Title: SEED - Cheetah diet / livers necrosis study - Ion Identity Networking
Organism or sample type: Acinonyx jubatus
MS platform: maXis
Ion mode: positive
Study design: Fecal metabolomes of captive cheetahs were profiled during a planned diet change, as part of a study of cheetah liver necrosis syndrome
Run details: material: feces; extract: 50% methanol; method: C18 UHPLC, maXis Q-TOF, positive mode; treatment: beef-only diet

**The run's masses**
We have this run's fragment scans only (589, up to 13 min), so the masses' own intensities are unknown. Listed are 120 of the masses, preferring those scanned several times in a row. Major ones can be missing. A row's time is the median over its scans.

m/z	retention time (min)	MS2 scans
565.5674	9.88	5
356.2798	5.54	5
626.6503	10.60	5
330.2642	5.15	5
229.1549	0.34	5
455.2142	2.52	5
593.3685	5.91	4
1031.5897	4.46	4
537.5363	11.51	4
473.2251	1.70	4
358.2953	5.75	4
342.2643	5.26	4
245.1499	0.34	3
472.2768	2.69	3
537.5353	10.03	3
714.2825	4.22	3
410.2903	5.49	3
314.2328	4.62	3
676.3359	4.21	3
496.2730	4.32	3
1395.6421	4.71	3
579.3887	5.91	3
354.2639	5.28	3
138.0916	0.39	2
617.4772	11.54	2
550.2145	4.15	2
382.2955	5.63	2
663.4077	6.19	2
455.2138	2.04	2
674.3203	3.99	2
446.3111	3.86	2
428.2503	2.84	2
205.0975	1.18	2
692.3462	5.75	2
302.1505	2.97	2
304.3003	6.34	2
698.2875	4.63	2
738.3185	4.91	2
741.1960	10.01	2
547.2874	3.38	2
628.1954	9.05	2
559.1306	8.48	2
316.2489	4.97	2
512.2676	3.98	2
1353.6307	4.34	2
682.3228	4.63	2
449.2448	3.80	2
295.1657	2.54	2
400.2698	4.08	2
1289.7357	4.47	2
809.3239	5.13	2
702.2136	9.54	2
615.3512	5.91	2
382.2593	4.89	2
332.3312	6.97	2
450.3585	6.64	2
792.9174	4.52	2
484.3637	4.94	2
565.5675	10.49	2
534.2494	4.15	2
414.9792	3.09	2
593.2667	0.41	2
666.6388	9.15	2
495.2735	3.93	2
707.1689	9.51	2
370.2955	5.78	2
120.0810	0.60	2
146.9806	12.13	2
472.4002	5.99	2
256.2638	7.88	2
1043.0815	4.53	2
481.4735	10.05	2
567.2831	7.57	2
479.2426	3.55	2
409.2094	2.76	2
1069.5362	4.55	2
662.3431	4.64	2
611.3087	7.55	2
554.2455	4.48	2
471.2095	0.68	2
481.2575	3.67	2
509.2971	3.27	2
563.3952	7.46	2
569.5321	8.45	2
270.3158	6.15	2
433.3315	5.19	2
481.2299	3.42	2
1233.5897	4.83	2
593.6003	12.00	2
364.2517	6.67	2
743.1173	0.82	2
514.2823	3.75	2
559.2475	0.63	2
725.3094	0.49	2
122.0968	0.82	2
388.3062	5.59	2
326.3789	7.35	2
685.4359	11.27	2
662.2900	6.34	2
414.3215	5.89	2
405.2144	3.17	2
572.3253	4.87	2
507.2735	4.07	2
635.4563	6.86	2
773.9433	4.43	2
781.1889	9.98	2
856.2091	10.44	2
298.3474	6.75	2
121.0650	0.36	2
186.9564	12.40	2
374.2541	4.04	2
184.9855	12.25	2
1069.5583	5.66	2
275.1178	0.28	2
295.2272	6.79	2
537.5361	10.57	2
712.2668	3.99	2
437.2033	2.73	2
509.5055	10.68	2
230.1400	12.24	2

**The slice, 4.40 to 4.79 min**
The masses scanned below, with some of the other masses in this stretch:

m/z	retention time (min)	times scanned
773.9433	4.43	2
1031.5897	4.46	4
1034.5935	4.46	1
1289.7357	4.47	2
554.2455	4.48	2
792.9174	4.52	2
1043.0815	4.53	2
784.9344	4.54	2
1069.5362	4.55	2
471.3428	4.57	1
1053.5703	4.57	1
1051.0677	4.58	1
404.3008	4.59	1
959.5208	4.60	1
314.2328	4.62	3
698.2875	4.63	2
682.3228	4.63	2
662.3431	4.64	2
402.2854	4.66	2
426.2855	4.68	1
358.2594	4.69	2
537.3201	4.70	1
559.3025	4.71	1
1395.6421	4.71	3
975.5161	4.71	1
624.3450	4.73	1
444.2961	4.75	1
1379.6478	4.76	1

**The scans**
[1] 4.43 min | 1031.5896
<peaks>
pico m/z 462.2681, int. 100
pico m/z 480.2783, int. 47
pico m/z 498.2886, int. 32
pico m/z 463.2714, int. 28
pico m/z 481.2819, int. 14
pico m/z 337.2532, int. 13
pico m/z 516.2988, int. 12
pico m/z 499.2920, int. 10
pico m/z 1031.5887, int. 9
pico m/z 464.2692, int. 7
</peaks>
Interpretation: Ion formula C52H91N2O14S2+; adduct and structure open.
Peaks: 1031.5887 = precursor; 464.2692 = C22H42NO7S+; 462.2681 = C26H40NO4S+

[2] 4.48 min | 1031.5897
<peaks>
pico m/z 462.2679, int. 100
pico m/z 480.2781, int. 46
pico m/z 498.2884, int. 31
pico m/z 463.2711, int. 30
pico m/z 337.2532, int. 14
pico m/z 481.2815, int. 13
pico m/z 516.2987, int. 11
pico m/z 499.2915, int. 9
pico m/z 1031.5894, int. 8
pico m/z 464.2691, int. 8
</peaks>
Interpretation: Ion formula C52H91N2O14S2+; adduct and structure open. Class: Steroids and steroid derivatives.
Peaks: 1031.5894 = precursor; 464.2691 = C22H42NO7S+; 462.2679 = C26H40NO4S+

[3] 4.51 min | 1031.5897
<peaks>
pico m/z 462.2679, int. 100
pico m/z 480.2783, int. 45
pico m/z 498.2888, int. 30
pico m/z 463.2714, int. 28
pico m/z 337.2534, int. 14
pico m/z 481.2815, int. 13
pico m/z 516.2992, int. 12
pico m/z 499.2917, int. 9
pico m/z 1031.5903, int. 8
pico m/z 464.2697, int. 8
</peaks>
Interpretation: Ion formula C52H91N2O14S2+; adduct and structure open.
Peaks: 1031.5903 = precursor; 462.2679 = C26H40NO4S+

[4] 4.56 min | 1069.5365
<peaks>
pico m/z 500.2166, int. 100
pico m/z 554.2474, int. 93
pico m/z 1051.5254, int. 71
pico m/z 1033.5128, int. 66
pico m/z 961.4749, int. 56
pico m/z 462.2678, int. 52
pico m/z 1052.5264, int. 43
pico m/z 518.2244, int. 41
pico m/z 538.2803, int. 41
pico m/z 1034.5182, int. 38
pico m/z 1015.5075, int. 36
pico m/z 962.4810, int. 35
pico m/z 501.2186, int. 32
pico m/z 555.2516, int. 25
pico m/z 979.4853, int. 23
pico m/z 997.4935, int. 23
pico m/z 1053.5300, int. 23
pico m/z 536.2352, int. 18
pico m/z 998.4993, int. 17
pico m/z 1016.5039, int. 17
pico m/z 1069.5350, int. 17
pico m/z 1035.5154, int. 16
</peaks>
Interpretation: Mass differences fit H2O to 1051.5254, 3 H2O to 1015.5075.

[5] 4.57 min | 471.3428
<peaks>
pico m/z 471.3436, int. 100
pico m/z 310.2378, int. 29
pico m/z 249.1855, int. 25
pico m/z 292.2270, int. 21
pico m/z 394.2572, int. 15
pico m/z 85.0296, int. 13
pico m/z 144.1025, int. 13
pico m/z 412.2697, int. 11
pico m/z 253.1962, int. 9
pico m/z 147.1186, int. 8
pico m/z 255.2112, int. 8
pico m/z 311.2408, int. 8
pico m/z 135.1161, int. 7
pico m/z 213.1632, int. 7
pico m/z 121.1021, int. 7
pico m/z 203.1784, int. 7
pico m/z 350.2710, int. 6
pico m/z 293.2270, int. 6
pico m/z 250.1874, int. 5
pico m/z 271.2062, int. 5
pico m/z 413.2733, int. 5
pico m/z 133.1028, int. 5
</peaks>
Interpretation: Mass differences fit C3H9N to 412.2697. By mass alone: 144.1025 C7H14NO2+, 121.1021 C9H13+. Tentative formulas, best first: C25H47N2O6+ 0.18.

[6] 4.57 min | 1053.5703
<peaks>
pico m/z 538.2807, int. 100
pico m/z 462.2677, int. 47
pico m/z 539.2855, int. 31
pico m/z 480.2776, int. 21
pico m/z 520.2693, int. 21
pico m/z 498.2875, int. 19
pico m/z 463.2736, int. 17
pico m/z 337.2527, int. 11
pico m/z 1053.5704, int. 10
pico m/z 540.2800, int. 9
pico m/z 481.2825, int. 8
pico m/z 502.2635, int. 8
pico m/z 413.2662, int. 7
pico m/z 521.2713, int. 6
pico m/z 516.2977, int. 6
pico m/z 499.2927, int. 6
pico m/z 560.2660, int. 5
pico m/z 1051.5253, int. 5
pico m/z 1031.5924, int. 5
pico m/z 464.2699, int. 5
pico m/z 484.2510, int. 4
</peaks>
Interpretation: Ion formula C52H90N2NaO14S2+; adduct and structure open. Much of the strong signal is not assigned to this ion.

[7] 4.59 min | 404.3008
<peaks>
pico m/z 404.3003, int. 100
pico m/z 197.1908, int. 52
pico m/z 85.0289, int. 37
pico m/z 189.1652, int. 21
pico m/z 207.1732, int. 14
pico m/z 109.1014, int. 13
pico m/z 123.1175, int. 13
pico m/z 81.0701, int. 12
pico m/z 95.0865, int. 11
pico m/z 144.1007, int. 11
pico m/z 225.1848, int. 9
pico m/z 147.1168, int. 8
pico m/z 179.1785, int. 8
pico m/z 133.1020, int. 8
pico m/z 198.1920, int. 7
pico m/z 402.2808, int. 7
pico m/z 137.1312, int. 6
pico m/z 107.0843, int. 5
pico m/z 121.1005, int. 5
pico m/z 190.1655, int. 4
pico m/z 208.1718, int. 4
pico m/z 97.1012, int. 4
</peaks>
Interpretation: [M+H]+ of CAR 14:0;O2, C21H41NO6 (rule-based lipid annotation).
Peaks: 404.3003 = precursor; 225.1848 = C14H25O2+ (loss of C7H17NO4); 197.1908 = C13H25O+; 147.1168 = C11H15+; 133.1020 = C10H13+; 123.1175 = C9H15+; 121.1005 = C9H13+; 109.1014 = C8H13+; 97.1012 = C7H13+; 95.0865 = C7H11+; 85.0289 = C4H5O2+; 81.0701 = C6H9+

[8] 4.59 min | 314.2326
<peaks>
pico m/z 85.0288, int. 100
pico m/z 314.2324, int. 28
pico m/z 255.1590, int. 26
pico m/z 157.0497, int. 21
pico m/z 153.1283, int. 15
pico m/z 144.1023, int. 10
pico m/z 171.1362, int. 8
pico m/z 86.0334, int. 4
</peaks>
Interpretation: Fragments are those of a acylcarnitine. Mass fits CAR 10:1, C17H31NO4, as [M+H]+.
Peaks: 314.2324 = precursor; 255.1590 = C14H23O4+ (loss of C3H9N); 157.0497 = C7H9O4+ (loss of C10H23N); 153.1283 = C10H17O+ (loss of C7H15NO3); 144.1023 = C7H14NO2+ (loss of C10H18O2); 85.0288 = C4H5O2+

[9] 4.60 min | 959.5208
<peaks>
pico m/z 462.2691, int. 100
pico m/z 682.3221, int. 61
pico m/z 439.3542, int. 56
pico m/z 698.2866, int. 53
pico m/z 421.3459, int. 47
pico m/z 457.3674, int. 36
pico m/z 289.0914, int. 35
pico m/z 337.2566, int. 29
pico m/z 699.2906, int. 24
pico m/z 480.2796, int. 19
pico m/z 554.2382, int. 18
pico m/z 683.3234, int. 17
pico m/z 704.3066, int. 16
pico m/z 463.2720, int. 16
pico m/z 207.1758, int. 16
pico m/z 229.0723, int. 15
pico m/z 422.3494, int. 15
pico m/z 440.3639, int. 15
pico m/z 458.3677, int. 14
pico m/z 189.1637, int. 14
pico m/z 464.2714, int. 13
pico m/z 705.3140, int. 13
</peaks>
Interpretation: Ion formula C48H79O19+; adduct and structure open. A better scan would help confirm this.

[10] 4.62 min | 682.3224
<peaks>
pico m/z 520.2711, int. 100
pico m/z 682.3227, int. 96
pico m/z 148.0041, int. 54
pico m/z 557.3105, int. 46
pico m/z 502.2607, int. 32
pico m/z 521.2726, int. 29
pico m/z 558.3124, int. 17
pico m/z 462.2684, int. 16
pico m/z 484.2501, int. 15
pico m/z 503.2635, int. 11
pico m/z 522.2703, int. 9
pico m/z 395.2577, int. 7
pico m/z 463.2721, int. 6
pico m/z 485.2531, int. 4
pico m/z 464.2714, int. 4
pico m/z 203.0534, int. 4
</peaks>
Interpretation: Ion C32H53NNaO11S+, likely [M+Na]+ of C32H53NO11S; structure open.
Structure candidates for C32H53NO11S [M+Na]+, most likely first: CC(CCC(=O)NCCS(=O)(=O)O)C1CCC2C3C(=O)CC4CC(OC5OC(CO)C(O)C(O)C5O)CCC4(C)C3CCC12C (in silico) (0.14); CC(CCC(=O)NCCS(=O)(=O)O)C1CCC2C3C(OC4OC(CO)C(O)C(O)C4O)CC4CC(=O)CCC4(C)C3CCC12C (in silico) (0.04); other (0.82)
Peaks: 682.3227 = precursor; 520.2711 = C26H43NNaO6S+ (loss of C6H10O5); 502.2607 = C26H41NNaO5S+ (loss of C6H12O6); 395.2577 = C24H36NaO3+

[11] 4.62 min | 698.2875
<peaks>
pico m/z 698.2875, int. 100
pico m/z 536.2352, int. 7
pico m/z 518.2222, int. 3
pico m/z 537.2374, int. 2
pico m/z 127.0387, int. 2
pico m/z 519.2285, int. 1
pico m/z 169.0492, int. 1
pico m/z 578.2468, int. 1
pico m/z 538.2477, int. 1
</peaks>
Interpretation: Mass differences fit C6H10O5 to 536.2352. Tentative formulas, best first: C29H48NO18+ 0.70. If C29H48NO18+: fragments: 578.2468 C25H40NO14+, 536.2352 C23H38NO13+, 169.0492 C8H9O4+, 127.0387 C6H7O3+.

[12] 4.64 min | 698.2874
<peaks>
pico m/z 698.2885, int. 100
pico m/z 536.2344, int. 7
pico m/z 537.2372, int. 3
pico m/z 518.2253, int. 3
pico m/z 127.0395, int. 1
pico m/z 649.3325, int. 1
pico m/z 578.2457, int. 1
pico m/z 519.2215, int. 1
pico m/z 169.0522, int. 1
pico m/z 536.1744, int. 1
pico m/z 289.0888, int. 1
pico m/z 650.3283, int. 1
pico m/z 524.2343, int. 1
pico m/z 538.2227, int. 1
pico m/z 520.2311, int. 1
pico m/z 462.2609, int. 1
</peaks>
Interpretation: Mass differences fit C6H10O5 to 536.2344, C6H12O6 to 518.2253. By mass alone: 127.0395 C6H7O3+. Tentative formulas, best first: C30H52NO13S2+ 0.10.

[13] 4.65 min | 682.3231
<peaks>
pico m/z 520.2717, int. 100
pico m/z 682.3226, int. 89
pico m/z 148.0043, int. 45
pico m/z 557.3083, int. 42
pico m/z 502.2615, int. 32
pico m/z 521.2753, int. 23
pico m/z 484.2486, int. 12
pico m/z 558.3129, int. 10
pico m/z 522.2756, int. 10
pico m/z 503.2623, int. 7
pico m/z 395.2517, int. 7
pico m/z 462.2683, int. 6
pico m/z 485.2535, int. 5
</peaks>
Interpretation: Ion C32H53NNaO11S+, likely [M+Na]+ of C32H53NO11S; structure open.
Structure candidates for C32H53NO11S [M+Na]+, most likely first: CC(CCC(=O)NCCS(=O)(=O)O)C1CCC2C3C(=O)CC4CC(OC5OC(CO)C(O)C(O)C5O)CCC4(C)C3CCC12C (in silico) (0.14); CC(CCC(=O)NCCS(=O)(=O)O)C1CCC2C3C(OC4OC(CO)C(O)C(O)C4O)CC4CC(=O)CCC4(C)C3CCC12C (in silico) (0.04); other (0.82)
Peaks: 682.3226 = precursor; 557.3083 = C30H46NaO8+ (loss of C2H7NO3S); 520.2717 = C26H43NNaO6S+ (loss of C6H10O5); 502.2615 = C26H41NNaO5S+ (loss of C6H12O6); 148.0043 = C2H7NNaO3S+

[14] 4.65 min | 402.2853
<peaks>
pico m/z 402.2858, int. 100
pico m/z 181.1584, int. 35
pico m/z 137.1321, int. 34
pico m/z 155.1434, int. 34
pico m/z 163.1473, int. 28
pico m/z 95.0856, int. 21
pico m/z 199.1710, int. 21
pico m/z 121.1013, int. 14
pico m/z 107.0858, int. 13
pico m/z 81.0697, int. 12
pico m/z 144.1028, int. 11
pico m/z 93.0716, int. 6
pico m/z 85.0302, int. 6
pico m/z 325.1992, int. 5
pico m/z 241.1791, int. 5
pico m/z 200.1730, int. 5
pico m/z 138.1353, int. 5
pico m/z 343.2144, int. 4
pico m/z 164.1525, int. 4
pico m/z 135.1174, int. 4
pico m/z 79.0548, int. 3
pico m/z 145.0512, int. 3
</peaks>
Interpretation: Ion C21H40NO6+, likely [M+H]+ of C21H39NO6; structure open.
Peaks: 402.2858 = precursor; 241.1791 = C14H25O3+ (loss of C7H15NO3); 181.1584 = C12H21O+; 155.1434 = C10H19O+; 144.1028 = C7H14NO2+; 137.1321 = C10H17+; 135.1174 = C10H15+; 121.1013 = C9H13+; 107.0858 = C8H11+; 95.0856 = C7H11+; 81.0697 = C6H9+; 79.0548 = C6H7+

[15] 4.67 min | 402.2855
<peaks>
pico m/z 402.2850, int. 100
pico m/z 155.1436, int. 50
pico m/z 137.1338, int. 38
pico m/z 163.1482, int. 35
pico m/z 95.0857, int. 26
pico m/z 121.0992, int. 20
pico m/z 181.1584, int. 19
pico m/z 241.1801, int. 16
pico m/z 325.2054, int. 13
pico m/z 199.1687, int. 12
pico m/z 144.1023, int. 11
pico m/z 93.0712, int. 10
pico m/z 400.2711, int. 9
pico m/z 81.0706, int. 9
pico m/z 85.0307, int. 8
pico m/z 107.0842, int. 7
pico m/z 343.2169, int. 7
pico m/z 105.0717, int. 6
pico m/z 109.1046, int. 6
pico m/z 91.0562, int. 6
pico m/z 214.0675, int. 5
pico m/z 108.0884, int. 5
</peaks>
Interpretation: Ion C21H40NO6+, likely [M+H]+ of C21H39NO6; structure open.
Peaks: 402.2850 = precursor; 241.1801 = C14H25O3+ (loss of C7H15NO3); 199.1687 = C12H23O2+; 181.1584 = C12H21O+; 163.1482 = C12H19+; 155.1436 = C10H19O+; 144.1023 = C7H14NO2+; 95.0857 = C7H11+; 81.0706 = C6H9+

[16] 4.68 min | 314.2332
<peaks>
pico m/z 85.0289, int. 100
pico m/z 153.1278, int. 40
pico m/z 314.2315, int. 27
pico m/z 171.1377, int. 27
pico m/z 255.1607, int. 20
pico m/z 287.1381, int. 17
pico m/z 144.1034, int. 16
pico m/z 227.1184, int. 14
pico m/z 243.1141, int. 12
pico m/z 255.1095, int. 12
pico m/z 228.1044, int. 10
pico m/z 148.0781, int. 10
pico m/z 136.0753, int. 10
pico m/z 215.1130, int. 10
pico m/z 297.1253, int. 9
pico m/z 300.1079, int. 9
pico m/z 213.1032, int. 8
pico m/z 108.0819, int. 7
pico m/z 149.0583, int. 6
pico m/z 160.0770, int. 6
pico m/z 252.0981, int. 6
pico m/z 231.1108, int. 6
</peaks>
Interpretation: Level 3: CAR 10:1 | C17H31NO4 | [M+H]+. Double-bond position and branching are not determined.
Peaks: 314.2315 = precursor; 255.1607 = C14H23O4+ (loss of C3H9N); 171.1377 = C10H19O2+ (loss of C7H13NO2); 160.0770 = C10H10NO+; 153.1278 = C10H17O+ (loss of C7H15NO3); 136.0753 = C8H10NO+; 108.0819 = C7H10N+; 85.0289 = C4H5O2+

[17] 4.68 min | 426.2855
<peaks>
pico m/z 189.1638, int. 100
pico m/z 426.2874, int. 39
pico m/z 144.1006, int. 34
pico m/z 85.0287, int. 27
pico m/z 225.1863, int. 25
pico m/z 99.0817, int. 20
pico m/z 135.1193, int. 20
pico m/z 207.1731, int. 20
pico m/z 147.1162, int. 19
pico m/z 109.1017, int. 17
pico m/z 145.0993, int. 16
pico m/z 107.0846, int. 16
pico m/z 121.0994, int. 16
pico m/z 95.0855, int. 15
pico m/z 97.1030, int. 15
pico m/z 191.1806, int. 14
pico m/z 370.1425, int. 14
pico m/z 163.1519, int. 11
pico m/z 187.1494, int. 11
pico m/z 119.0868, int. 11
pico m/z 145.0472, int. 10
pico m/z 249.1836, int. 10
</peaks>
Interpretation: Best ion formula, uncertain: C23H40NO6+.
Peaks: 426.2874 = precursor; 225.1863 = C14H25O2+; 191.1806 = C14H23+; 189.1638 = C14H21+; 187.1494 = C14H19+; 147.1162 = C11H15+; 109.1017 = C8H13+; 95.0855 = C7H11+; 85.0287 = C4H5O2+

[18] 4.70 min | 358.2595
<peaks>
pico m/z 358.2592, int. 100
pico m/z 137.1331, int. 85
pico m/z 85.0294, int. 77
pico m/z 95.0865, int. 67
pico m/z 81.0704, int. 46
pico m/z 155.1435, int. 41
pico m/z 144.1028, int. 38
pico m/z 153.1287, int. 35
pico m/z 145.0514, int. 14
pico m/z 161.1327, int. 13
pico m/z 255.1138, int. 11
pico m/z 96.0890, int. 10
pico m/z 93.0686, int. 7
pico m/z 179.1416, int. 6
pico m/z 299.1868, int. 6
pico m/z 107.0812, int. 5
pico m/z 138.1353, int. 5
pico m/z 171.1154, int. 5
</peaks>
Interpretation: [M+H]+ of CAR 12:1;O, C19H35NO5 (rule-based lipid annotation).
Peaks: 358.2592 = precursor; 299.1868 = C16H27O5+ (loss of C3H9N); 161.1327 = C12H17+; 155.1435 = C10H19O+; 144.1028 = C7H14NO2+; 137.1331 = C10H17+; 95.0865 = C7H11+; 85.0294 = C4H5O2+; 81.0704 = C6H9+

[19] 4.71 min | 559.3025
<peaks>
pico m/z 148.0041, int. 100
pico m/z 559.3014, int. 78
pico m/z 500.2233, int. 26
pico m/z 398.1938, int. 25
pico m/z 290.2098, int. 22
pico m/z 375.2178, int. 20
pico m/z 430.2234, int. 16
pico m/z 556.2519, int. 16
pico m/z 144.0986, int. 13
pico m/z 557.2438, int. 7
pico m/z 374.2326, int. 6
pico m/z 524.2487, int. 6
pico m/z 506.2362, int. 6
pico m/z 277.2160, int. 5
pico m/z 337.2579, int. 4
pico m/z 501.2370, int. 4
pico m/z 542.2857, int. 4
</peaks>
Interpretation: Ion C25H48N2NaO8S+, likely [M+Na]+ of C25H48N2O8S; structure open.
Structure candidates for C25H48N2O8S [M+Na]+, most likely first: C[N+](C)(C)CC(CC(=O)[O-])OC(=O)CCCCCCCCCCCCCCC(=O)NCCS(=O)(=O)O (in silico) (0.22); other (0.78)
Peaks: 559.3014 = precursor; 430.2234 = C19H37NNaO6S+ (loss of C6H11NO2); 290.2098 = C16H29NNaO2+; 277.2160 = C18H29O2+

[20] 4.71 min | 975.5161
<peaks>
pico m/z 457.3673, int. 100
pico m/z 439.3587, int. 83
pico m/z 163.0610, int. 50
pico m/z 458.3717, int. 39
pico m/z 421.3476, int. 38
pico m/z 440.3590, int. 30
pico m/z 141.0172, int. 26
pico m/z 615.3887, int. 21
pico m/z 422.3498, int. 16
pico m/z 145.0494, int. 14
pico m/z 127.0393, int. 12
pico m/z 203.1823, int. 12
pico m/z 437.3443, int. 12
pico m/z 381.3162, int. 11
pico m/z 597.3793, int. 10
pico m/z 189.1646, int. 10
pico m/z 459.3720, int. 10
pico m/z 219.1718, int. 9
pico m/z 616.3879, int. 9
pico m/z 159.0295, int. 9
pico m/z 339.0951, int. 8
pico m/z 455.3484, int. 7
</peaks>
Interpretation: Ion C48H79O20+, likely [M+H]+ of C48H78O20; structure open.
Peaks: 615.3887 = C36H55O8+; 597.3793 = C36H53O7+; 457.3673 = C30H49O3+; 439.3587 = C30H47O2+; 437.3443 = C30H45O2+; 421.3476 = C30H45O+; 381.3162 = C27H41O+; 189.1646 = C14H21+; 163.0610 = C6H11O5+; 159.0295 = C6H7O5+; 145.0494 = C6H9O4+; 127.0393 = C6H7O3+

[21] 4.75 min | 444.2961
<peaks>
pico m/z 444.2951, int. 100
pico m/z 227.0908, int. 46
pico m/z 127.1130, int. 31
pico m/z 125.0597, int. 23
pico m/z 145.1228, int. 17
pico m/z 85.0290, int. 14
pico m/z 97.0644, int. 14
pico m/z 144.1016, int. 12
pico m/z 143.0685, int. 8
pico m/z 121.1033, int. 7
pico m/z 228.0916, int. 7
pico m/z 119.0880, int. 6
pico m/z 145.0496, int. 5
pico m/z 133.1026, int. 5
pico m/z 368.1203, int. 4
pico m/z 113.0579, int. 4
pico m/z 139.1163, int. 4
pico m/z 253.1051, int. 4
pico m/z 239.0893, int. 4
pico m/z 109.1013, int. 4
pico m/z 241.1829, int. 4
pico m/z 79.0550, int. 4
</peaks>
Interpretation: Best ion formula, uncertain: C23H42NO7+.
Peaks: 444.2951 = precursor; 227.0908 = C11H15O5+; 145.1228 = C8H17O2+; 145.0496 = C6H9O4+; 144.1016 = C7H14NO2+; 125.0597 = C7H9O2+; 109.1013 = C8H13+; 97.0644 = C6H9O+; 85.0290 = C4H5O2+; 79.0550 = C6H7+

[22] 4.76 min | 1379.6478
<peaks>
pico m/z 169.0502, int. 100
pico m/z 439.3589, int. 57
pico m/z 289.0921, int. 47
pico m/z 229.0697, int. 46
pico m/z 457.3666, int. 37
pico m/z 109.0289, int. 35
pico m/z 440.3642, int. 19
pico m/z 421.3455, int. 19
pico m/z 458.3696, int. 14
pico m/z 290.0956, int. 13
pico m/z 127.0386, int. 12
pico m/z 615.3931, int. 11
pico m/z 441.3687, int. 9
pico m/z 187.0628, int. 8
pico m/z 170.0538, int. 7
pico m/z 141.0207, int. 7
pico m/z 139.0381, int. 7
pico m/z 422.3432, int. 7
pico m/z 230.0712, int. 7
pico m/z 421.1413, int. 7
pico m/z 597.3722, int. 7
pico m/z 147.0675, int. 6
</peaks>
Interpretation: Best ion formula, uncertain: C65H103O31+.
Peaks: 457.3666 = C30H49O3+; 439.3589 = C30H47O2+; 421.3455 = C30H45O+; 289.0921 = C12H17O8+; 169.0502 = C8H9O4+; 127.0386 = C6H7O3+; 109.0289 = C6H5O2+

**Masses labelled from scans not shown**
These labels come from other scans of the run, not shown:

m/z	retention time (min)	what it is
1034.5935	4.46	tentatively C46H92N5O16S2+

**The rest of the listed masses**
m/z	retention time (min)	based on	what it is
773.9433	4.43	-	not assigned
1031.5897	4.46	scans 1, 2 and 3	C52H91N2O14S2+
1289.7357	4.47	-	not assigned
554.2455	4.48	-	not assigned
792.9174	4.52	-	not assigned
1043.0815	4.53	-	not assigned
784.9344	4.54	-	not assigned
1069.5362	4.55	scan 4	not assigned
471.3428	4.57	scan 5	not assigned
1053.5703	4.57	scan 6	probably C52H90N2NaO14S2+ (the spectrum may be mixed)
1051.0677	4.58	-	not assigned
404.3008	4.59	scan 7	CAR 14:0;O2, C21H41NO6 [M+H]+
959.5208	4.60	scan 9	probably C48H79O19+
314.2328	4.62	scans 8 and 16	CAR 10:1, C17H31NO4 [M+H]+
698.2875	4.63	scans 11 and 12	not assigned
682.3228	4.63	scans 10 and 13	probably C32H53NO11S [M+Na]+
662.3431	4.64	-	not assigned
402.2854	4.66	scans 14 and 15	probably C21H39NO6 [M+H]+
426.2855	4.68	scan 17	tentatively C23H40NO6+
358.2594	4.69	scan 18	CAR 12:1;O, C19H35NO5 [M+H]+
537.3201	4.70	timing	probably [M+H]+ of the molecule that gives 559.3025 (C25H48N2O8S)
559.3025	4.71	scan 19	probably C25H48N2O8S [M+Na]+
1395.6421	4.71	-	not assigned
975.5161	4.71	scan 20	probably C48H78O20 [M+H]+
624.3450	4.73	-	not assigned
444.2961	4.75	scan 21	tentatively C23H42NO7+
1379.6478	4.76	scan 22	tentatively C65H103O31+

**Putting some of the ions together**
- At 4.71 min, 2 masses probably come from one molecule, C25H48N2O8S: 559.3025 [M+Na]+ and 537.3201 [M+H]+.